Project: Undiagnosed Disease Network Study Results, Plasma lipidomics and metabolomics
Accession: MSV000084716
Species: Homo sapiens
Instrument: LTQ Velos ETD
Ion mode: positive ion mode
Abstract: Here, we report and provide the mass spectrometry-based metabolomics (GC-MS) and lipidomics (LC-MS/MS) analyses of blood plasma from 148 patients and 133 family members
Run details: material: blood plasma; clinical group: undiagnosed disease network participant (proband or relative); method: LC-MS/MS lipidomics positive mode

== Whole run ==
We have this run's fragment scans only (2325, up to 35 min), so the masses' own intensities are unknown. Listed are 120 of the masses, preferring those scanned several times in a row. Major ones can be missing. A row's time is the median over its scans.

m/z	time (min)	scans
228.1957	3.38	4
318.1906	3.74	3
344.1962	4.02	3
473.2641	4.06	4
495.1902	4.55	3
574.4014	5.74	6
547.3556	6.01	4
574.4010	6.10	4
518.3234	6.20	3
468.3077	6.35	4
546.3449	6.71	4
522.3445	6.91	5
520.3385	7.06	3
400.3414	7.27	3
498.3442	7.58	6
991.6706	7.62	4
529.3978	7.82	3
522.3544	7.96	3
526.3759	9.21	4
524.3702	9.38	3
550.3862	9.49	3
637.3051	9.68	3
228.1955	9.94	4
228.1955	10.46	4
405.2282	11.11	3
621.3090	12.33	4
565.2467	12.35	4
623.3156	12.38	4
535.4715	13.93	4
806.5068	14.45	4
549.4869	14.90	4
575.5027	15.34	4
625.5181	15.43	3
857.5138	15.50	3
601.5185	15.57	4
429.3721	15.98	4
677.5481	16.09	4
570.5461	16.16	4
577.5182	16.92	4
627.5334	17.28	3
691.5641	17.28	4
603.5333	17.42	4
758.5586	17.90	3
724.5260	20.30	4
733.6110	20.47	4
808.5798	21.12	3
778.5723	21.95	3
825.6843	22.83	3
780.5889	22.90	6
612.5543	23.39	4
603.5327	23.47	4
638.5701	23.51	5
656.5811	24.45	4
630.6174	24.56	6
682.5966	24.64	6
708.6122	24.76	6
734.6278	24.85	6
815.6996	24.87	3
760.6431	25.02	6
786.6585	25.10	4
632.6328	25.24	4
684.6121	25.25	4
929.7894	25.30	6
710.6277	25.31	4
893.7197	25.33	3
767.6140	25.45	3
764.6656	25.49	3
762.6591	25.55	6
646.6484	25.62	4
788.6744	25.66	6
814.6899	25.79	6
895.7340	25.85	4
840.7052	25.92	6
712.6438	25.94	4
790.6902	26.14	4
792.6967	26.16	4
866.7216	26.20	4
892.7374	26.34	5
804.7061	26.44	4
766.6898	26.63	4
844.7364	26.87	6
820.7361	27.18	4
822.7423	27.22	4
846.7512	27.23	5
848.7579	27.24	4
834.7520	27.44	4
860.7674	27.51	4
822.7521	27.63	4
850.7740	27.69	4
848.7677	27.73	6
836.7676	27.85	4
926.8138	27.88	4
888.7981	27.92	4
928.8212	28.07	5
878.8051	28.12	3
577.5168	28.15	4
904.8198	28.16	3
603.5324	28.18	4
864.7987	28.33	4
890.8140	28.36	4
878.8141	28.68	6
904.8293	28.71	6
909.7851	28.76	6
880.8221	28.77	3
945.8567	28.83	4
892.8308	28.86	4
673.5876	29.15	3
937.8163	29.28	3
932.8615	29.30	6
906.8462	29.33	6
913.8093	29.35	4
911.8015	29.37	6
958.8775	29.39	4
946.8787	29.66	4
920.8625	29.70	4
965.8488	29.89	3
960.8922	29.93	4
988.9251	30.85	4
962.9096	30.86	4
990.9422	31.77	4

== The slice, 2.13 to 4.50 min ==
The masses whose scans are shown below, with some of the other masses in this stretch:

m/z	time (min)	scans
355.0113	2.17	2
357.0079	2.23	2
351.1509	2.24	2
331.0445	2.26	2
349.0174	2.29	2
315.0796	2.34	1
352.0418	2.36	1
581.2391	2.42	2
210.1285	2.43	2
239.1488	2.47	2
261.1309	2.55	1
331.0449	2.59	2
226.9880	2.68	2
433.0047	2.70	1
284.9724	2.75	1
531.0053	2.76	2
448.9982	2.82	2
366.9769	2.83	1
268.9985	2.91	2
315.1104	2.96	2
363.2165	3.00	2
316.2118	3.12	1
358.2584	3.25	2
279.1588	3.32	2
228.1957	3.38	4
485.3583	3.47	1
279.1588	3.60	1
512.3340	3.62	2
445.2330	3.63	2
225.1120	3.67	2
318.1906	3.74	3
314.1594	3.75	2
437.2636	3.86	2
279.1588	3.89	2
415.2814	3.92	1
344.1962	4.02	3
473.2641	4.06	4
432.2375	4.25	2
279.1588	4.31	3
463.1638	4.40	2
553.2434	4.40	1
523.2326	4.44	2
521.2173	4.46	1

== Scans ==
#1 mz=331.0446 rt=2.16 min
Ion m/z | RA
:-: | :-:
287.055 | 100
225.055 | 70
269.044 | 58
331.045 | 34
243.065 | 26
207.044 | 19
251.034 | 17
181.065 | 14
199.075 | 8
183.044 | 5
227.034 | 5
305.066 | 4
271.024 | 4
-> Level 4: C16H11O8+.
Peak assignments: 331.045: precursor; 287.055: C15H11O6+; 269.044: C15H9O5+; 243.065: C14H11O4+; 227.034: C13H7O4+; 225.055: C14H9O3+; 199.075: C13H11O2+; 183.044: C12H7O2+; 181.065: C13H9O+

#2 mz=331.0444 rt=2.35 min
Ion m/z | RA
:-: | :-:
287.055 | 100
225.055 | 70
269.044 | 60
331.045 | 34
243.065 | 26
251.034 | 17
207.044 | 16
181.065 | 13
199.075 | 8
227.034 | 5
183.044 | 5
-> Level 4: C16H11O8+.
Peak assignments: 331.045: precursor; 287.055: C15H11O6+; 269.044: C15H9O5+; 243.065: C14H11O4+; 227.034: C13H7O4+; 225.055: C14H9O3+; 199.075: C13H11O2+; 183.044: C12H7O2+; 181.065: C13H9O+

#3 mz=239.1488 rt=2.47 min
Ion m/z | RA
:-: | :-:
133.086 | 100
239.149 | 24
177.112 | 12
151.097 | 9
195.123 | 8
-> C10H22O6, seen as [M+H]+; assigned to pentaethylene glycol, OCCOCCOCCOCCOCCO. Estimated probability 0.93.
Structure candidates for C10H22O6 [M+H]+, most likely first: pentaethylene glycol, OCCOCCOCCOCCOCCO, p=0.93; none of these, p=0.07
Peak assignments: 239.149: precursor; 195.123: C8H19O5+; 177.112: C8H17O4+; 151.097: C6H15O4+; 133.086: C6H13O3+

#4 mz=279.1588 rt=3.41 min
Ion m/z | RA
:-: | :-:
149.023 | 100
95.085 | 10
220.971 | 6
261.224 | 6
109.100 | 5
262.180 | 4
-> Ion C16H23O4+, likely [M+H]+ of C16H22O4; structure open. Estimated probability 0.94. Class: Benzene and substituted derivatives.
Peak assignments: 149.023: C8H5O3+; 109.100: C8H13+; 95.085: C7H11+

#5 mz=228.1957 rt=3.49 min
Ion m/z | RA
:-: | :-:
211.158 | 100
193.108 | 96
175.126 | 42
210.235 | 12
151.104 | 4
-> The ion is C13H26NO2+. This scan alone may not settle the call. Some main peaks are unassigned, so the spectrum may be mixed.

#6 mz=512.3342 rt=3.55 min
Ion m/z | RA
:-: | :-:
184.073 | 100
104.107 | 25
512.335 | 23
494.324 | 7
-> A weak lead: LPC 16:0;O, C24H50NO8P, [M+H]+. Estimated probability 0.99.
Peak assignments: 512.335: precursor; 494.324: C24H49NO7P+; 184.073: C5H15NO4P+; 104.107: C5H14NO+

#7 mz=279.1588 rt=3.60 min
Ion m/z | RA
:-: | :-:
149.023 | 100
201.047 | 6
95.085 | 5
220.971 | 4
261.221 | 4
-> Tentatively Dibutyl phthalate, CCCCOC(=O)c1ccccc1C(=O)OCCCC or a related isomer (C16H22O4, [M+H]+). Estimated probability 0.51.
Peak assignments: 149.023: C8H5O3+; 95.085: C7H11+

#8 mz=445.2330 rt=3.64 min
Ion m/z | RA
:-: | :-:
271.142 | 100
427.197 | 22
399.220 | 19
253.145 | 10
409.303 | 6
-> Tentative composition C25H29N6O2+. Estimated probability 0.61.
Structure candidates for C25H28N6O2 [M+H]+, most likely first: Cc1ccc(C)c2[nH]c(=O)c(C(c3nnnn3CCc3ccccc3)N3CCOCC3)cc12, p=0.38; none of these, p=0.62
Peak assignments: 271.142: C14H17N5O+•; 253.145: C15H17N4+

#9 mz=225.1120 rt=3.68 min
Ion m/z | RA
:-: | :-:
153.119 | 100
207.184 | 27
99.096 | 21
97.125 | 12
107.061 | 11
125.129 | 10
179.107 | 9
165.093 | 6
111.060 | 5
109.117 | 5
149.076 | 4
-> The ion is C12H17O4+. This scan alone may not settle the call. Some main peaks are unassigned, so the spectrum may be mixed.

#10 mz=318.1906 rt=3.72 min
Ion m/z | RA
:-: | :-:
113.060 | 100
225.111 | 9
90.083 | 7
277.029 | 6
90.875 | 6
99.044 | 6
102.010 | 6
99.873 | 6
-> Ion C15H28NO6+, likely [M+NH4]+ of C15H24O6; structure open. This scan alone may not settle the call. Estimated probability 0.87.
Peak assignments: 113.060: C6H9O2+; 99.044: C5H7O2+

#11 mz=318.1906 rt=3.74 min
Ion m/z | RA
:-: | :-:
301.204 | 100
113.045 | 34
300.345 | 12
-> Tentative composition C15H28NO6+. This scan alone may not settle the call. Some main peaks are unassigned, so the spectrum may be mixed.

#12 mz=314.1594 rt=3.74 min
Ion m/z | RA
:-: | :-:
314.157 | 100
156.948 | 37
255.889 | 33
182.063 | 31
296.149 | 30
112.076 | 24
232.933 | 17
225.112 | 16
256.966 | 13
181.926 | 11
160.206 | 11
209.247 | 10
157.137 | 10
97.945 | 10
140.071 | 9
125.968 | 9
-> Precursor loses H2O to 296.149. Small ions: 112.076 C6H10NO+.

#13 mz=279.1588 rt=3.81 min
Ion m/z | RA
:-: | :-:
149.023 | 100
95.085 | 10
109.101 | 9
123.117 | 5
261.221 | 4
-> Tentatively Dibutyl phthalate, CCCCOC(=O)c1ccccc1C(=O)OCCCC or a related isomer (C16H22O4, [M+H]+). Estimated probability 0.51. Class: Benzene and substituted derivatives.
Peak assignments: 149.023: C8H5O3+; 123.117: C9H15+; 109.101: C8H13+; 95.085: C7H11+

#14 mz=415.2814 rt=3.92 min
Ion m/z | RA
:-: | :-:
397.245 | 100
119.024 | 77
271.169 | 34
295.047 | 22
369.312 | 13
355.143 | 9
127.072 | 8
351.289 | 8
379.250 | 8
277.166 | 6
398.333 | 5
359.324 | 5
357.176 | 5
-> Tentative composition C24H40NaO4+. Another ion of the same compound would help confirm this. Some main peaks are unassigned, so the spectrum may be mixed.

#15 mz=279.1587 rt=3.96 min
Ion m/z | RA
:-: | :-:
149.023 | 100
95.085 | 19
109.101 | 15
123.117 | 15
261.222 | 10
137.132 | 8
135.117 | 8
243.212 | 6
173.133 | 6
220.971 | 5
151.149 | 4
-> Ion C16H23O4+, likely [M+H]+ of C16H22O4; structure open. Estimated probability 0.94.
Peak assignments: 173.133: C13H17+; 151.149: C11H19+; 149.023: C8H5O3+; 137.132: C10H17+; 135.117: C10H15+; 123.117: C9H15+; 109.101: C8H13+; 95.085: C7H11+

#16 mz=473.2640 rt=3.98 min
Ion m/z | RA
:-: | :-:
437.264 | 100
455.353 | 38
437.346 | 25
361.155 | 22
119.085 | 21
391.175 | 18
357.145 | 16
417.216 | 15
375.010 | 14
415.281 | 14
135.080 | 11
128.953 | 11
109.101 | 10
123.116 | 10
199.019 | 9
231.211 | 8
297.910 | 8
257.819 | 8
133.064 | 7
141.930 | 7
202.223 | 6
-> Small ions: 135.080 C9H11O+, 119.085 C9H11+, 109.101 C8H13+.

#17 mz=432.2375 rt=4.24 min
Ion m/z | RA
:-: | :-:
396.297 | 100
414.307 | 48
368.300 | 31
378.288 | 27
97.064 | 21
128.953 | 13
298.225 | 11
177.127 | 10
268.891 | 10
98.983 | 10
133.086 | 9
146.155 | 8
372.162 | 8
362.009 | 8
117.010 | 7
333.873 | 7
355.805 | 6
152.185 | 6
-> Small ions: 133.086 C6H13O3+, 97.064 C6H9O+.

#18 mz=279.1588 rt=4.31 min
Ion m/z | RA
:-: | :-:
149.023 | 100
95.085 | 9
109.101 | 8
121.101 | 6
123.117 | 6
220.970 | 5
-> Tentatively Dibutyl phthalate, CCCCOC(=O)c1ccccc1C(=O)OCCCC or a related isomer (C16H22O4, [M+H]+). Estimated probability 0.50. Class: Benzene and substituted derivatives.
Peak assignments: 149.023: C8H5O3+; 123.117: C9H15+; 121.101: C9H13+; 109.101: C8H13+; 95.085: C7H11+

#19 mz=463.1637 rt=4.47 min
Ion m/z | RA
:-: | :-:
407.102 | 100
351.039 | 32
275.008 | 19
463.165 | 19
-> Precursor loses C4H8 to 407.102. Tentative formulas, best first: C21H27N4O6S+, score 0.29.

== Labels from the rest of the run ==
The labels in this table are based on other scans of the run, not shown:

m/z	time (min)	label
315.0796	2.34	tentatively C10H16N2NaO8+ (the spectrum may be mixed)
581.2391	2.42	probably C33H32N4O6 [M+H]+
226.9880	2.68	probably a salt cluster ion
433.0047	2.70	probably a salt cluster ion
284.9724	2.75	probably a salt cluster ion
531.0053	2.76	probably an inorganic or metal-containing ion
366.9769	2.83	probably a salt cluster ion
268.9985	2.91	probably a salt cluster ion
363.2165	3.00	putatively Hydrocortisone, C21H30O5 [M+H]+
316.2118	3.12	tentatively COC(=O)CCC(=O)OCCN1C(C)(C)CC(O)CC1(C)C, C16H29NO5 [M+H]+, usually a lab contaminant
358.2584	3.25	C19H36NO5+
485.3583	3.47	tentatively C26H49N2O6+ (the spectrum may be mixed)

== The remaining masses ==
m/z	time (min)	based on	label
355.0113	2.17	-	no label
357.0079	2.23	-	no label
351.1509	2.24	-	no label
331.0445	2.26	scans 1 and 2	C16H11O8+
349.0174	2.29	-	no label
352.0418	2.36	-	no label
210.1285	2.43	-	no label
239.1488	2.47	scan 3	pentaethylene glycol, C10H22O6 [M+H]+, usually a lab contaminant
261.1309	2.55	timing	probably [M+Na]+ of the molecule that gives 239.1488 (pentaethylene glycol), usually a lab contaminant
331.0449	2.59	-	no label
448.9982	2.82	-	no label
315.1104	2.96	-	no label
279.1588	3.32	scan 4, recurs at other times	probably C16H22O4 [M+H]+ (perhaps background, or a peak's tail)
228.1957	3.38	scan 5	probably C13H26NO2+ (the spectrum may be mixed)
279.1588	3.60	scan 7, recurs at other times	tentatively Dibutyl phthalate or an isomer, C16H22O4 [M+H]+, usually a lab contaminant (perhaps background, or a peak's tail)
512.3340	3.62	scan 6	tentatively LPC 16:0;O, C24H50NO8P [M+H]+
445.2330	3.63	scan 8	tentatively C25H29N6O2+
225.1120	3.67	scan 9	probably C12H17O4+ (the spectrum may be mixed)
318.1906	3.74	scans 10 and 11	probably C15H24O6 [M+NH4]+
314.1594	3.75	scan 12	no label
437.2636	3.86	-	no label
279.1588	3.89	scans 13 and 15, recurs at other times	tentatively Dibutyl phthalate or an isomer, C16H22O4 [M+H]+, usually a lab contaminant (perhaps background, or a peak's tail)
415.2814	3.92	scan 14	tentatively C24H40NaO4+ (the spectrum may be mixed)
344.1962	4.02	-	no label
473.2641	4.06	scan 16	no label
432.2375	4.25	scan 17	no label
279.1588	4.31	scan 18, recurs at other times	tentatively Dibutyl phthalate or an isomer, C16H22O4 [M+H]+, usually a lab contaminant (perhaps background, or a peak's tail)
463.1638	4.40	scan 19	no label
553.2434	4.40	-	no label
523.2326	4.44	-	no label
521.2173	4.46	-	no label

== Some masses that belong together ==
- At 2.47 min, 2 masses probably come from one molecule, pentaethylene glycol (C10H22O6), usually a lab contaminant: 239.1488 [M+H]+ and 261.1309 [M+Na]+.